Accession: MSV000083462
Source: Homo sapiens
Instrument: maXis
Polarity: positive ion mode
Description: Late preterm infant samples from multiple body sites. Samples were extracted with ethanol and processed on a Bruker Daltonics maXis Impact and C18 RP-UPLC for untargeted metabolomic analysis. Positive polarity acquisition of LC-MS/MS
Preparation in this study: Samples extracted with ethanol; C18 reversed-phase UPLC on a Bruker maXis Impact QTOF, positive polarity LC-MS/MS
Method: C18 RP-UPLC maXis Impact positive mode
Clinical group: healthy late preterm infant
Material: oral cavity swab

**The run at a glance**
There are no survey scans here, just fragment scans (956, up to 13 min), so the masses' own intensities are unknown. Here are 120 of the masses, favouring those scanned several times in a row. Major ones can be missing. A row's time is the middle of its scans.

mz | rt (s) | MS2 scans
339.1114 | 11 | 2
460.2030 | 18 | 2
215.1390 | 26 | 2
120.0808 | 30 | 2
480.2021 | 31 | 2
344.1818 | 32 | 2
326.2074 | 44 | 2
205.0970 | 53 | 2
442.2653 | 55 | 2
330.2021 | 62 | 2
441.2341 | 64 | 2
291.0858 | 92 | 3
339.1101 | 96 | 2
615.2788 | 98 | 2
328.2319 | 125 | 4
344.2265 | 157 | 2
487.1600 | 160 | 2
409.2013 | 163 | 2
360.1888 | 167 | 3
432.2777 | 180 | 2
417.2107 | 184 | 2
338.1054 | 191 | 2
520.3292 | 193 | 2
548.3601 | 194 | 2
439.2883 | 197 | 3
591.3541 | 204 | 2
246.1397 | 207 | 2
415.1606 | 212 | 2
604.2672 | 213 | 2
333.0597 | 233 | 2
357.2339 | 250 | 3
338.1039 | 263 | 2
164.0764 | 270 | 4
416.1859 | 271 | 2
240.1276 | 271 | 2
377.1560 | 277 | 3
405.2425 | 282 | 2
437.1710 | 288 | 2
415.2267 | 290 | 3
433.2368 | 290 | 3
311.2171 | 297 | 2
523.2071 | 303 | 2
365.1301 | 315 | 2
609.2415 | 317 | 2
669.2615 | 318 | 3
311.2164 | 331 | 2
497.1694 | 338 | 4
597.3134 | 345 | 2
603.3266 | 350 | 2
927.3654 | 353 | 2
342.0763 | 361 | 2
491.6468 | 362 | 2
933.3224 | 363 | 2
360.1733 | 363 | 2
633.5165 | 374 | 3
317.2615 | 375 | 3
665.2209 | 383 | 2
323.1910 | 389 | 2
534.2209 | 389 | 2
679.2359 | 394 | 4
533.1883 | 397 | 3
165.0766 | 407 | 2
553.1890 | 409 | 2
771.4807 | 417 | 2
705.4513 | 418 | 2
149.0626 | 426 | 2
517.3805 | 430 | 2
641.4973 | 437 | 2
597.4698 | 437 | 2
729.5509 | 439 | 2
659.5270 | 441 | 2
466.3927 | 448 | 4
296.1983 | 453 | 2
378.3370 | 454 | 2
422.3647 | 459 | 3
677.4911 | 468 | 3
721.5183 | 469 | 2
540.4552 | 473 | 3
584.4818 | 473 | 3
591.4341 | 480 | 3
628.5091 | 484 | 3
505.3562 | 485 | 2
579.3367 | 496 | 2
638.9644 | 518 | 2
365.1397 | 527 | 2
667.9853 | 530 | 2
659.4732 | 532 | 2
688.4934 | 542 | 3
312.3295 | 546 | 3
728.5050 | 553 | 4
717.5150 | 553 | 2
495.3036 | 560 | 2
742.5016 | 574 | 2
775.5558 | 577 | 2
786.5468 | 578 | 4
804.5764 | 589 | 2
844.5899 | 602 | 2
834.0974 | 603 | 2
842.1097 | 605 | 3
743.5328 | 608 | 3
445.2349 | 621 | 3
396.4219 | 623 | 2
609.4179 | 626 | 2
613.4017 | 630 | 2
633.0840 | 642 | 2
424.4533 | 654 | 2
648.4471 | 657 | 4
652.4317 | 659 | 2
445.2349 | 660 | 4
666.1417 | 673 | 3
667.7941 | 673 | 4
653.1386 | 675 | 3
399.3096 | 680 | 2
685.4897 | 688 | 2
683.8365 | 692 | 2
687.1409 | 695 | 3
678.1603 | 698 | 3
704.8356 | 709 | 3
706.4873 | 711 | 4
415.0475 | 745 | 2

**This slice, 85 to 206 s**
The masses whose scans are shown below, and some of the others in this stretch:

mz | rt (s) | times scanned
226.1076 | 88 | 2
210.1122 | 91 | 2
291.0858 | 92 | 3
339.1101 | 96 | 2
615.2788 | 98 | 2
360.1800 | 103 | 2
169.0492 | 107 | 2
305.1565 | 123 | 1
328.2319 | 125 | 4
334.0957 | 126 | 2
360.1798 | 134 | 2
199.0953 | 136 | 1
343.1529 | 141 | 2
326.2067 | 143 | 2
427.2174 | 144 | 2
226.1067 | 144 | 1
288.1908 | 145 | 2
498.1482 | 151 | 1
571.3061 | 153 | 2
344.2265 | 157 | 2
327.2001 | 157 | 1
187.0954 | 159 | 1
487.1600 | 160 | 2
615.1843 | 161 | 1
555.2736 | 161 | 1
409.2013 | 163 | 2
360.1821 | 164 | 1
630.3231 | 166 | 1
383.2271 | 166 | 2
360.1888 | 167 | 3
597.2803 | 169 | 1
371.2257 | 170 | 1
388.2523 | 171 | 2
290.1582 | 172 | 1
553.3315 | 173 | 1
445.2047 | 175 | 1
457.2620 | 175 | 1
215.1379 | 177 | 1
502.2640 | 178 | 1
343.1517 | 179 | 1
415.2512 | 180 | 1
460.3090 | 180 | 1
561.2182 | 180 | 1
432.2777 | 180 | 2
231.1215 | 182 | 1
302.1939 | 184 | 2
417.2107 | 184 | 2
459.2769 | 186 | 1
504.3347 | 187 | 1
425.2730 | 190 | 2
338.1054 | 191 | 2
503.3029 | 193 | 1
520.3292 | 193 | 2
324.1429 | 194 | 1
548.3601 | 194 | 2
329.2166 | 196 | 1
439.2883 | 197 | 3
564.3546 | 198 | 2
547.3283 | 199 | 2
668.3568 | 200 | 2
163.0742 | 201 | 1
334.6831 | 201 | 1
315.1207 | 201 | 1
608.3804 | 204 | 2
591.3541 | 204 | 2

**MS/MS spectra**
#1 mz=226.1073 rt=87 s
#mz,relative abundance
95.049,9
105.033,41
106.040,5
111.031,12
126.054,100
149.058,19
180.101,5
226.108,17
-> Ion C11H16NO4+, likely [M+H]+ of C11H15NO4; structure open.
Peak formulas, by exact mass:
226.108 precursor
180.101 C10H14NO2+
149.058 C9H9O2+
126.054 C6H8NO2+
105.033 C7H5O+
95.049 C6H7O+

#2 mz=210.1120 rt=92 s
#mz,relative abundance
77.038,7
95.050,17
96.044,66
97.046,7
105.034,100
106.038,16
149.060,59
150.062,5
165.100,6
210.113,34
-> Composition C11H16NO3+; not identified further.
Structure candidates for C11H15NO3 [M+H]+, most likely first:
N,N-bis(2-hydroxyethyl)benzamide, O=C(c1ccccc1)N(CCO)CCO (0.22)
other (0.78)
Peak formulas, by exact mass:
210.113 precursor
149.060 C9H9O2+
105.034 C7H5O+
96.044 C5H6NO+
95.050 C6H7O+
77.038 C6H5+

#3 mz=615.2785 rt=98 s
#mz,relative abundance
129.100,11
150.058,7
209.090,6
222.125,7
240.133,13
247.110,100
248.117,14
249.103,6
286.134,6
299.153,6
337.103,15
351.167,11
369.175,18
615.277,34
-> Ion C26H43N6O9S+, likely [M+H]+ of C26H42N6O9S; structure open. Class: Polypeptides.
Structure candidates for C26H42N6O9S [M+H]+, most likely first:
CSCCC(NC(=O)C1CCCN1C(=O)C(CCC(=O)O)NC(=O)C(CCCCN)NC(=O)C1CCC(=O)N1)C(=O)O (in silico) (0.23)
other (0.77)
Peak formulas, by exact mass:
615.277 precursor
369.175 C16H25N4O6+
240.133 C11H18N3O3+
209.090 C10H13N2O3+
150.058 C5H12NO2S+

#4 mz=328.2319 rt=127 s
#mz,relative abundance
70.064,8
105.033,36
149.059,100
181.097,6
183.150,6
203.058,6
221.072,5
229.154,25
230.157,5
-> Best ion formula, uncertain: C14H34NO7+. This spectrum alone may not be enough to confirm it.
Structure candidates for C14H30O7 [M+NH4]+, most likely first:
CCC(CO)(CO)COCCOCCOCCOCCO (0.22)
other (0.78)
Peak formulas, by exact mass:
149.059 C9H9O2+
105.033 C7H5O+

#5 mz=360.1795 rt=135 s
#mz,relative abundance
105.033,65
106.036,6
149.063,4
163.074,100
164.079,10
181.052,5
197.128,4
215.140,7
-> Tentatively Di(propylene glycol) dibenzoate, CC(COCC(C)OC(=O)c1ccccc1)OC(=O)c1ccccc1 (C20H22O5, [M+NH4]+). Class: Benzene and substituted derivatives.
Structure candidates for C20H22O5 [M+NH4]+, most likely first:
Di(propylene glycol) dibenzoate, CC(COCC(C)OC(=O)c1ccccc1)OC(=O)c1ccccc1 (0.62)
2-(2-benzoyloxypropoxy)propyl benzoate, CC(COC(=O)c1ccccc1)OCC(C)OC(=O)c1ccccc1 (0.14)
2-(1-benzoyloxypropan-2-yloxy)propyl benzoate, CC(COC(=O)c1ccccc1)OC(C)COC(=O)c1ccccc1 (0.06)
3-(3-benzoyloxypropoxy)propyl benzoate, O=C(OCCCOCCCOC(=O)c1ccccc1)c1ccccc1 (0.04)
other (0.14)
Peak formulas, by exact mass:
163.074 C10H11O2+
105.033 C7H5O+

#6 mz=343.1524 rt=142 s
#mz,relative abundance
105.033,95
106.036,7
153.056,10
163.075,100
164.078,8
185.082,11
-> Tentatively Di(propylene glycol) dibenzoate, CC(COCC(C)OC(=O)c1ccccc1)OC(=O)c1ccccc1 (C20H22O5, [M+H]+). Class: Benzene and substituted derivatives.
Structure candidates for C20H22O5 [M+H]+, most likely first:
Di(propylene glycol) dibenzoate, CC(COCC(C)OC(=O)c1ccccc1)OC(=O)c1ccccc1 (0.60)
2-(2-benzoyloxypropoxy)propyl benzoate, CC(COC(=O)c1ccccc1)OCC(C)OC(=O)c1ccccc1 (0.11)
3-(3-benzoyloxypropoxy)propyl benzoate, O=C(OCCCOCCCOC(=O)c1ccccc1)c1ccccc1 (0.10)
2-(1-benzoyloxypropan-2-yloxy)propyl benzoate, CC(COC(=O)c1ccccc1)OC(C)COC(=O)c1ccccc1 (0.09)
other (0.10)
Peak formulas, by exact mass:
185.082 C9H13O4+
163.075 C10H11O2+
105.033 C7H5O+

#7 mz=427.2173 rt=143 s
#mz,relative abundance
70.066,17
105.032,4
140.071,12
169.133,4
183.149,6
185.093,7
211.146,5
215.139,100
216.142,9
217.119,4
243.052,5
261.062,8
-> Ion C19H31N4O7+, likely [M+H]+ of C19H30N4O7; structure open. Class: Polypeptides.
Peak formulas, by exact mass:
217.119 C9H17N2O4+
215.139 C10H19N2O3+
211.146 C16H19+
185.093 C8H13N2O3+
183.149 C10H19N2O+
169.133 C9H17N2O+
140.071 C7H10NO2+
105.032 C7H5O+
70.066 C4H8N+

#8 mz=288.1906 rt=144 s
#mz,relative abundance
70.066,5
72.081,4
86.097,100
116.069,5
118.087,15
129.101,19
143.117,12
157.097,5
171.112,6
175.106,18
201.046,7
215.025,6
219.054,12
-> [M+H]+ of C13H25N3O4; a weak lead is Ile-Gly-Val, CCC(C)C(N)C(=O)NCC(=O)NC(C(=O)O)C(C)C or something close to it. Class: Polypeptides.
Peak formulas, by exact mass:
175.106 C7H15N2O3+
171.112 C8H15N2O2+
157.097 C7H13N2O2+
143.117 C7H15N2O+
129.101 C6H13N2O+
118.087 C5H12NO2+
116.069 C5H10NO2+
86.097 C5H12N+
72.081 C4H10N+
70.066 C4H8N+

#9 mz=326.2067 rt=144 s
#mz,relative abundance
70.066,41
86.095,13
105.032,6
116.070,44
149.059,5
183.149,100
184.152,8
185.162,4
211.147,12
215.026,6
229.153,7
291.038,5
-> Ion C16H28N3O4+, likely [M+H]+ of C16H27N3O4; structure open. Class: Carboxylic acids and derivatives.
Structure candidates for C16H27N3O4 [M+H]+, most likely first:
Pro-Leu-Pro, CC(C)CC(NC(=O)C1CCCN1)C(=O)N1CCCC1C(=O)O (0.21)
Pro-Ile-Pro, CCC(C)C(NC(=O)C1CCCN1)C(=O)N1CCCC1C(=O)O (0.18)
other (0.61)
Peak formulas, by exact mass:
229.153 C11H21N2O3+
183.149 C10H19N2O+
149.059 C9H9O2+
116.070 C5H10NO2+
86.095 C5H12N+
70.066 C4H8N+

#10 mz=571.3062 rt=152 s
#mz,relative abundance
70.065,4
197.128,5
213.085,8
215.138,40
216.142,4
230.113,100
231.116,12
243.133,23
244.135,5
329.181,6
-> Ion C25H43N6O9+, likely [M+H]+ of C25H42N6O9; structure open. Class: Polypeptides.
Structure candidates for C25H42N6O9 [M+H]+, most likely first:
CCC(C)C(NC(=O)C(N)CCC(=O)O)C(=O)NC(C(=O)N1CCCC1C(=O)NC(CC(N)=O)C(=O)O)C(C)C (0.49)
other (0.51)
Peak formulas, by exact mass:
230.113 C9H16N3O4+
215.138 C10H19N2O3+
213.085 C9H13N2O4+
197.128 C10H17N2O2+
70.065 C4H8N+

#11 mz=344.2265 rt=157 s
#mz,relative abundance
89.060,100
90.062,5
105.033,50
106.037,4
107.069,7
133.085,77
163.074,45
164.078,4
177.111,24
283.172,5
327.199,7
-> Likely heptaethylene glycol, OCCOCCOCCOCCOCCOCCOCCO (C14H30O8, [M+NH4]+). Class: Organooxygen compounds.
Structure candidates for C14H30O8 [M+NH4]+, most likely first:
heptaethylene glycol, OCCOCCOCCOCCOCCOCCOCCO (0.88)
other (0.12)
Peak formulas, by exact mass:
327.199 C14H31O8+
283.172 C12H27O7+ from *OCCOCCOCCOCCOCCOCCO
177.111 C8H17O4+ from *CCOCCOCCOCCO
163.074 C10H11O2+
133.085 C6H13O3+ from *CCOCCOCCO
107.069 C4H11O3+ from *OCCOCCO
105.033 C7H5O+
89.060 C4H9O2+ from *CCOCCO

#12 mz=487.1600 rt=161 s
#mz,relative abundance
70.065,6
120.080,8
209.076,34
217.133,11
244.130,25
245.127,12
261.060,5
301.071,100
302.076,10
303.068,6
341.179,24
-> By mass alone: 120.080 C8H10N+, 70.065 C4H8N+. Formula: undetermined. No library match.

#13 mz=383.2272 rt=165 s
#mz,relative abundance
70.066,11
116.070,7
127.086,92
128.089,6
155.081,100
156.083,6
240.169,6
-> Ion C18H31N4O5+, likely [M+H]+ of C18H30N4O5; structure open. Class: Polypeptides.
Structure candidates for C18H30N4O5 [M+H]+, most likely first:
CCC(C)C(NC(=O)C1CCCN1C(=O)CN)C(=O)N1CCCC1C(=O)O (0.18)
CC(C)CC(NC(=O)C1CCCN1C(=O)CN)C(=O)N1CCCC1C(=O)O (in silico) (0.08)
other (0.74)
Peak formulas, by exact mass:
240.169 C12H22N3O2+
155.081 C7H11N2O2+
127.086 C6H11N2O+
116.070 C5H10NO2+
70.066 C4H8N+

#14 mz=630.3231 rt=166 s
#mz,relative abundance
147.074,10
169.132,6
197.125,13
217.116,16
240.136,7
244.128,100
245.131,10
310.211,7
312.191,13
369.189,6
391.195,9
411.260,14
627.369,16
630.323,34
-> Ion C30H44N7O8+, likely [M+H]+ of C30H43N7O8; structure open. Class: Polypeptides.
Structure candidates for C30H43N7O8 [M+H]+, most likely first:
NCCCCC(NC(=O)C1CCC(=O)N1)C(=O)NC(Cc1ccccc1)C(=O)N1CCCC1C(=O)NC(CCC(N)=O)C(=O)O (in silico) (0.21)
other (0.79)
Peak formulas, by exact mass:
630.323 precursor
310.211 C16H28N3O3+
197.125 C5H17N4O4+
169.132 C9H17N2O+

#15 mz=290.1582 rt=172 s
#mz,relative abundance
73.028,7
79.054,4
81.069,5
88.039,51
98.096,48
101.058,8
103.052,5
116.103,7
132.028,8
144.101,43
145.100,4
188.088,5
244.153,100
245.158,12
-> Ion C13H24NO6+, likely [M+H]+ of C13H23NO6; structure open. Class: Carboxylic acids and derivatives.
Peak formulas, by exact mass:
244.153 C12H22NO4+
145.100 C11H13+
144.101 C7H14NO2+
132.028 C4H6NO4+
101.058 C5H9O2+
98.096 C6H12N+
88.039 C3H6NO2+
81.069 C6H9+
79.054 C6H7+
73.028 C3H5O2+

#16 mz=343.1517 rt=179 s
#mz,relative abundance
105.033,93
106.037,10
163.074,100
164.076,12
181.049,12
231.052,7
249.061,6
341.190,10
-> Tentatively Di(propylene glycol) dibenzoate, CC(COCC(C)OC(=O)c1ccccc1)OC(=O)c1ccccc1 (C20H22O5, [M+H]+). Class: Benzene and substituted derivatives.
Structure candidates for C20H22O5 [M+H]+, most likely first:
Di(propylene glycol) dibenzoate, CC(COCC(C)OC(=O)c1ccccc1)OC(=O)c1ccccc1 (0.59)
2-(2-benzoyloxypropoxy)propyl benzoate, CC(COC(=O)c1ccccc1)OCC(C)OC(=O)c1ccccc1 (0.11)
3-(3-benzoyloxypropoxy)propyl benzoate, O=C(OCCCOCCCOC(=O)c1ccccc1)c1ccccc1 (0.10)
2-(1-benzoyloxypropan-2-yloxy)propyl benzoate, CC(COC(=O)c1ccccc1)OC(C)COC(=O)c1ccccc1 (0.09)
other (0.11)
Peak formulas, by exact mass:
181.049 C9H9O4+
163.074 C10H11O2+
105.033 C7H5O+

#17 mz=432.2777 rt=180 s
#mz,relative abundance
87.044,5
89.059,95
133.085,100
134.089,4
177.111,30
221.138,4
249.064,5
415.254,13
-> Likely Nonaethylene glycol, OCCOCCOCCOCCOCCOCCOCCOCCOCCO (C18H38O10, [M+NH4]+). Class: Organooxygen compounds.
Structure candidates for C18H38O10 [M+NH4]+, most likely first:
Nonaethylene glycol, OCCOCCOCCOCCOCCOCCOCCOCCOCCO (0.88)
other (0.12)
Peak formulas, by exact mass:
415.254 C18H39O10+
221.138 C10H21O5+ from *CCOCCOCCOCCOCCO
177.111 C8H17O4+ from *CCOCCOCCOCCO
133.085 C6H13O3+ from *CCOCCOCCO
89.059 C4H9O2+ from *CCOCCO
87.044 C4H7O2+

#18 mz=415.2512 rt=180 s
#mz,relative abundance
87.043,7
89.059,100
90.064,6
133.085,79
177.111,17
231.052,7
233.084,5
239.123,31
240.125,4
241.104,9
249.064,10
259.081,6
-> Appears at about the same time as scan 17, and together they fit one molecule, C18H38O10, as [M+NH4]+ there and [M+H]+ here. Likely Nonaethylene glycol, OCCOCCOCCOCCOCCOCCOCCOCCOCCO (C18H38O10, [M+H]+). Class: Organooxygen compounds.
Structure candidates for C18H38O10 [M+H]+, most likely first:
Nonaethylene glycol, OCCOCCOCCOCCOCCOCCOCCOCCOCCO (0.81)
other (0.19)
Peak formulas, by exact mass:
177.111 C8H17O4+ from *CCOCCOCCOCCO
133.085 C6H13O3+ from *CCOCCOCCO
89.059 C4H9O2+ from *CCOCCO
87.043 C4H7O2+

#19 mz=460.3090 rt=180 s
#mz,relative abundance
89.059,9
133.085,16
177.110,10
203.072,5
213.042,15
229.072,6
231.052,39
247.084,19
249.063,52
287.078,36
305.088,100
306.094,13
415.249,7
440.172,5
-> Best ion formula, uncertain: C20H46NO10+. A better scan would help confirm this. Some main peaks are unassigned, so the spectrum may be mixed.

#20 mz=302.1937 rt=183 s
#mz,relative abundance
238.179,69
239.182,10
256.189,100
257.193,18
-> Ion C15H28NO5+, likely [M+H]+ of C15H27NO5; structure open. Class: Carboxylic acids and derivatives.
Peak formulas, by exact mass:
256.189 C14H26NO3+
238.179 C14H24NO2+

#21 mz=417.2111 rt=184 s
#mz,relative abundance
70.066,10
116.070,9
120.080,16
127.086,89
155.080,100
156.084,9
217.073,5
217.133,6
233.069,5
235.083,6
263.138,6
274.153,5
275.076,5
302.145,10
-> Ion C21H29N4O5+, likely [M+H]+ of C21H28N4O5; structure open. Class: Polypeptides.
Structure candidates for C21H28N4O5 [M+H]+, most likely first:
NCC(=O)N1CCCC1C(=O)NC(Cc1ccccc1)C(=O)N1CCCC1C(=O)O (in silico) (0.21)
other (0.79)
Peak formulas, by exact mass:
275.076 C12H11N4O4+
274.153 C15H20N3O2+
263.138 C14H19N2O3+
217.133 C13H17N2O+
155.080 C7H11N2O2+
127.086 C6H11N2O+
120.080 C8H10N+
116.070 C5H10NO2+
70.066 C4H8N+

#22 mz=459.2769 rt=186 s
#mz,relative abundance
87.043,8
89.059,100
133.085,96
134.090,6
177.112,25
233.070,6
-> Likely decaethylene glycol, OCCOCCOCCOCCOCCOCCOCCOCCOCCOCCO (C20H42O11, [M+H]+). Class: Organooxygen compounds.
Structure candidates for C20H42O11 [M+H]+, most likely first:
decaethylene glycol, OCCOCCOCCOCCOCCOCCOCCOCCOCCOCCO (0.89)
other (0.11)
Peak formulas, by exact mass:
177.112 C8H17O4+ from *CCOCCOCCOCCO
133.085 C6H13O3+ from *CCOCCOCCO
89.059 C4H9O2+ from *CCOCCO
87.043 C4H7O2+

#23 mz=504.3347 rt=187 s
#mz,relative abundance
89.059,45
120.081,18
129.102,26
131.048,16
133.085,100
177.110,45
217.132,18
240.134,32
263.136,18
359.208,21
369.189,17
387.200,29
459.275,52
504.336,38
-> Tentatively CCOCCOCCOCCOCCOCCOCCOCCOCCOCCOCCO (C22H46O11, [M+NH4]+). Class: Organooxygen compounds. A better scan would help confirm this.
Structure candidates for C22H46O11 [M+NH4]+, most likely first:
CCOCCOCCOCCOCCOCCOCCOCCOCCOCCOCCO (0.58)
OCCOCCOCCOCCOCCCCOCCOCCOCCOCCOCCO (0.03)
other (0.39)
Peak formulas, by exact mass:
504.336 precursor
459.275 C20H43O11+
133.085 C6H13O3+
131.048 C9H7O+
89.059 C4H9O2+

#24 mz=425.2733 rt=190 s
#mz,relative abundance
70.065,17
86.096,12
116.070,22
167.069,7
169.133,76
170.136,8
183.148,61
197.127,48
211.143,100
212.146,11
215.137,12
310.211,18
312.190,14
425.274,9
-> Ion C21H37N4O5+, likely [M+H]+ of C21H36N4O5; structure open.
Structure candidates for C21H36N4O5 [M+H]+, most likely first:
CC(C)CC(N)C(=O)N1CCCC1C(=O)NC(C(=O)N1CCCC1C(=O)O)C(C)C (in silico) (0.14)
CCC(C)C(N)C(=O)N1CCCC1C(=O)NC(C(=O)N1CCCC1C(=O)O)C(C)C (in silico) (0.04)
other (0.82)
Peak formulas, by exact mass:
425.274 precursor
312.190 C15H26N3O4+
310.211 C16H28N3O3+
215.137 C10H19N2O3+
211.143 C11H19N2O2+
197.127 C10H17N2O2+
183.148 C10H19N2O+
169.133 C9H17N2O+
167.069 C9H11O3+
116.070 C5H10NO2+
86.096 C5H12N+
70.065 C4H8N+

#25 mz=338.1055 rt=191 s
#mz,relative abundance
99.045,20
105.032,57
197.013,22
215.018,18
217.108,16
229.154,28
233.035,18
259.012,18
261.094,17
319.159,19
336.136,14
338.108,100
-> Best ion formula, uncertain: C18H18NaO5+. What was isolated is the M+1 isotope of that ion.

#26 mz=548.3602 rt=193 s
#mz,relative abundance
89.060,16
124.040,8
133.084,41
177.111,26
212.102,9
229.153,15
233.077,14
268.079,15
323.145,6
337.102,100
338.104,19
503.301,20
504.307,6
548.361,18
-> Best ion formula, uncertain: C24H54NO12+. A better scan would help confirm this. Some main peaks are unassigned, so the spectrum may be mixed.

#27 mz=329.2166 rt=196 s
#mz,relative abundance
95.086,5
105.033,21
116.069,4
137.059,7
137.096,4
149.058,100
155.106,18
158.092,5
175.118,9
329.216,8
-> Best ion formula, uncertain: C15H29N4O4+.
Structure candidates for C15H28N4O4 [M+H]+, most likely first:
CCCCCC(=O)CCC(=O)NC(CCCNC(=N)N)C(=O)O (in silico) (0.15)
other (0.85)
Peak formulas, by exact mass:
329.216 precursor
175.118 C6H15N4O2+
158.092 C6H12N3O2+
155.106 C9H15O2+
149.058 C9H9O2+
137.096 C9H13O+
137.059 C8H9O2+
105.033 C7H5O+
95.086 C7H11+

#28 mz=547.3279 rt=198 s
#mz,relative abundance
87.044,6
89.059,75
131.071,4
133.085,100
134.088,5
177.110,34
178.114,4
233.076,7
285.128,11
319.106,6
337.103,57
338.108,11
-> Likely dodecaethylene glycol, OCCOCCOCCOCCOCCOCCOCCOCCOCCOCCOCCOCCO (C24H50O13, [M+H]+). Class: Organooxygen compounds.
Structure candidates for C24H50O13 [M+H]+, most likely first:
dodecaethylene glycol, OCCOCCOCCOCCOCCOCCOCCOCCOCCOCCOCCOCCO (0.78)
other (0.22)
Peak formulas, by exact mass:
177.110 C8H17O4+ from *CCOCCOCCOCCO
133.085 C6H13O3+ from *CCOCCOCCO
131.071 C6H11O3+
89.059 C4H9O2+ from *CCOCCO
87.044 C4H7O2+

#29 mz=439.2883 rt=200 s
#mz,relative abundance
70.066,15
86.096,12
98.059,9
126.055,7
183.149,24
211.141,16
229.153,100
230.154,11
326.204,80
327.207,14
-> Ion C22H39N4O5+, likely [M+H]+ of C22H38N4O5; structure open. Class: Polypeptides.
Structure candidates for C22H38N4O5 [M+H]+, most likely first:
CC(C)CC(N)C(=O)N1CCCC1C(=O)N1CCCC1C(=O)NC(CC(C)C)C(=O)O (0.13)
CCC(C)C(N)C(=O)N1CCCC1C(=O)N1CCCC1C(=O)NC(CC(C)C)C(=O)O (in silico) (0.06)
CCC(C)C(N)C(=O)N1CCCC1C(=O)N1CCCC1C(=O)NC(C(=O)O)C(C)CC (in silico) (0.05)
CCC(C)C(NC(=O)C1CCCN1C(=O)C1CCCN1C(=O)C(N)CC(C)C)C(=O)O (in silico) (0.04)
other (0.72)
Peak formulas, by exact mass:
326.204 C16H28N3O4+
229.153 C11H21N2O3+
211.141 C6H19N4O4+
183.149 C10H19N2O+
126.055 C6H8NO2+
98.059 C5H8NO+
86.096 C5H12N+
70.066 C4H8N+

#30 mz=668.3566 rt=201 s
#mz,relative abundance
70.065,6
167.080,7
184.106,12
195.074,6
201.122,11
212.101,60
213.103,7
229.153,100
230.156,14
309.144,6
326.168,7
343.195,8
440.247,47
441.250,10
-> Ion C30H50N7O10+, likely [M+H]+ of C30H49N7O10; structure open. Class: Peptidomimetics.
Peak formulas, by exact mass:
201.122 C9H17N2O3+
70.065 C4H8N+

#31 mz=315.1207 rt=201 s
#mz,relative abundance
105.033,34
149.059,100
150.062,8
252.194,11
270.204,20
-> Tentatively Diethylene glycol dibenzoate, O=C(OCCOCCOC(=O)c1ccccc1)c1ccccc1 (C18H18O5, [M+H]+).
Structure candidates for C18H18O5 [M+H]+, most likely first:
Diethylene glycol dibenzoate, O=C(OCCOCCOC(=O)c1ccccc1)c1ccccc1 (0.55)
other (0.45)
Peak formulas, by exact mass:
149.059 C9H9O2+
105.033 C7H5O+

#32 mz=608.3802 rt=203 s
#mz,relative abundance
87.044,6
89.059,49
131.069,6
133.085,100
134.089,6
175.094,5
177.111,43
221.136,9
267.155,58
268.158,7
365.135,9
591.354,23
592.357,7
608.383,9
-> Likely HO-PEG13-OH, OCCOCCOCCOCCOCCOCCOCCOCCOCCOCCOCCOCCOCCO (C26H54O14, [M+NH4]+). Class: Organooxygen compounds.
Structure candidates for C26H54O14 [M+NH4]+, most likely first:
HO-PEG13-OH, OCCOCCOCCOCCOCCOCCOCCOCCOCCOCCOCCOCCOCCO (0.72)
other (0.28)
Peak formulas, by exact mass:
608.383 precursor
591.354 C26H55O14+
221.136 C10H21O5+ from *CCOCCOCCOCCOCCO
177.111 C8H17O4+ from *CCOCCOCCOCCO
175.094 C8H15O4+
133.085 C6H13O3+ from *CCOCCOCCO
131.069 C6H11O3+
89.059 C4H9O2+ from *CCOCCO
87.044 C4H7O2+

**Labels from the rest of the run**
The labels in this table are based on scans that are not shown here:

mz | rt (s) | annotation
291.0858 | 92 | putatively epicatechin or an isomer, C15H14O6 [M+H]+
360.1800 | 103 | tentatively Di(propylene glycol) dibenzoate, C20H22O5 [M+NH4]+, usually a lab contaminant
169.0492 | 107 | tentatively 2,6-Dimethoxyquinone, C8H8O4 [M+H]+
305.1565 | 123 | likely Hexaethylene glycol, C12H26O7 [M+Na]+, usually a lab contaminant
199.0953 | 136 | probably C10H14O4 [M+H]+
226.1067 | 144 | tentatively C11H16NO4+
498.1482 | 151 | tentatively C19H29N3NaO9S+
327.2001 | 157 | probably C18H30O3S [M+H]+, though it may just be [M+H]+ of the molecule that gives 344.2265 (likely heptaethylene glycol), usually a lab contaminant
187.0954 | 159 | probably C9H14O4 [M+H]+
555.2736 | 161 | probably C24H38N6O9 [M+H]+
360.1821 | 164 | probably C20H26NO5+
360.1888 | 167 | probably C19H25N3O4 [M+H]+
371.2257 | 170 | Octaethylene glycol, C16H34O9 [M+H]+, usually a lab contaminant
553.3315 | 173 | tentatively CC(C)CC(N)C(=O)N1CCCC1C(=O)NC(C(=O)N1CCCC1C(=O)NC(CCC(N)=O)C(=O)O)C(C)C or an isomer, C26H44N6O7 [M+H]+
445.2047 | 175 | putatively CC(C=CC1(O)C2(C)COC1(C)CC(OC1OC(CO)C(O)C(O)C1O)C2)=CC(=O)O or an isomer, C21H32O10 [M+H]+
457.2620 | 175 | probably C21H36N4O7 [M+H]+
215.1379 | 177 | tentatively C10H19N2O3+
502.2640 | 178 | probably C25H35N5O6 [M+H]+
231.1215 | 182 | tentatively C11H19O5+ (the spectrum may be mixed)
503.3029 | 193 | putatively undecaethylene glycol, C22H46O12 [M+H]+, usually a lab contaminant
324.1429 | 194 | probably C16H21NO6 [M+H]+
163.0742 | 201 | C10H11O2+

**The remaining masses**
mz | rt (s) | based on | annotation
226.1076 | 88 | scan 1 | probably C11H15NO4 [M+H]+
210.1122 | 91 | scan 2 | C11H16NO3+
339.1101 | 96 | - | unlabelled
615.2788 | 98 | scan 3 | probably C26H42N6O9S [M+H]+
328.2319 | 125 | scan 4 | tentatively C14H34NO7+
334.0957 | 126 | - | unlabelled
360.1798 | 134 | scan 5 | tentatively Di(propylene glycol) dibenzoate, C20H22O5 [M+NH4]+, usually a lab contaminant
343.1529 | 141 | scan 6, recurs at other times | tentatively Di(propylene glycol) dibenzoate, C20H22O5 [M+H]+, usually a lab contaminant (perhaps background, or a peak's tail)
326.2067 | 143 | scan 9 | probably C16H27N3O4 [M+H]+
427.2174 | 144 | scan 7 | probably C19H30N4O7 [M+H]+
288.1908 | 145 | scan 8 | tentatively Ile-Gly-Val or an isomer, C13H25N3O4 [M+H]+
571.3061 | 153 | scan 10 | probably C25H42N6O9 [M+H]+
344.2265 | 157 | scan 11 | likely heptaethylene glycol, C14H30O8 [M+NH4]+, usually a lab contaminant
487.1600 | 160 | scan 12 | unlabelled
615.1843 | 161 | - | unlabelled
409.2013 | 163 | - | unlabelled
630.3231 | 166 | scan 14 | probably C30H43N7O8 [M+H]+
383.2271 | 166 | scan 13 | probably C18H30N4O5 [M+H]+
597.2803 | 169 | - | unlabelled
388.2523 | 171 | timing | probably [M+NH4]+ of the molecule that gives 371.2257 (Octaethylene glycol), usually a lab contaminant
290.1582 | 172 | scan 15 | probably C13H23NO6 [M+H]+
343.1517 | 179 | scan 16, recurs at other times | tentatively Di(propylene glycol) dibenzoate, C20H22O5 [M+H]+, usually a lab contaminant (perhaps background, or a peak's tail)
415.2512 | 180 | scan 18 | likely Nonaethylene glycol, C18H38O10 [M+H]+, usually a lab contaminant
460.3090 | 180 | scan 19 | tentatively C20H46NO10+ (the spectrum may be mixed)
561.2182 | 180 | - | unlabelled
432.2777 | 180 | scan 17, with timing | probably [M+NH4]+ of the molecule that gives 415.2512 (likely Nonaethylene glycol), usually a lab contaminant
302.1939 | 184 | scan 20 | probably C15H27NO5 [M+H]+
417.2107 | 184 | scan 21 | probably C21H28N4O5 [M+H]+
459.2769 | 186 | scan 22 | likely decaethylene glycol, C20H42O11 [M+H]+, usually a lab contaminant
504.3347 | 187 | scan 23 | tentatively CCOCCOCCOCCOCCOCCOCCOCCOCCOCCOCCO, C22H46O11 [M+NH4]+, usually a lab contaminant
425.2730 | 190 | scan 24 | probably C21H36N4O5 [M+H]+
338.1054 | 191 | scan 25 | perhaps an isotope peak of C18H18NaO5+
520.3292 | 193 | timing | probably [M+NH4]+ of the molecule that gives 503.3029 (putatively undecaethylene glycol), usually a lab contaminant
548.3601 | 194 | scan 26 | tentatively C24H54NO12+ (the spectrum may be mixed)
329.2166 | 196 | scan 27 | tentatively C15H29N4O4+
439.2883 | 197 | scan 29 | probably C22H38N4O5 [M+H]+
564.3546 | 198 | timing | probably [M+NH4]+ of the molecule that gives 547.3283 (likely dodecaethylene glycol), usually a lab contaminant
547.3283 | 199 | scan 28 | likely dodecaethylene glycol, C24H50O13 [M+H]+, usually a lab contaminant
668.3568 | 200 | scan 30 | probably C30H49N7O10 [M+H]+
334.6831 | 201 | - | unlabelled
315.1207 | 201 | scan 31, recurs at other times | tentatively Diethylene glycol dibenzoate, C18H18O5 [M+H]+, usually a lab contaminant (perhaps background, or a peak's tail)
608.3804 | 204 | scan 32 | likely HO-PEG13-OH, C26H54O14 [M+NH4]+, usually a lab contaminant
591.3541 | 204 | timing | probably [M+H]+ of the molecule that gives 608.3804 (likely HO-PEG13-OH), usually a lab contaminant

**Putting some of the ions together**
- At 170 s, 2 masses probably come from one molecule, Octaethylene glycol (C16H34O9), usually a lab contaminant: 371.2257 [M+H]+ and 388.2523 [M+NH4]+.
- At 180 s, 2 masses probably come from one molecule, likely Nonaethylene glycol (C18H38O10), usually a lab contaminant: 415.2512 [M+H]+ and 432.2777 [M+NH4]+.
- At 193 s, 2 masses probably come from one molecule, putatively undecaethylene glycol (C22H46O12), usually a lab contaminant: 503.3029 [M+H]+ and 520.3292 [M+NH4]+.
- At 199 s, 2 masses probably come from one molecule, likely dodecaethylene glycol (C24H50O13), usually a lab contaminant: 547.3283 [M+H]+ and 564.3546 [M+NH4]+.
- At 204 s, 2 masses probably come from one molecule, likely HO-PEG13-OH (C26H54O14), usually a lab contaminant: 608.3804 [M+NH4]+ and 591.3541 [M+H]+.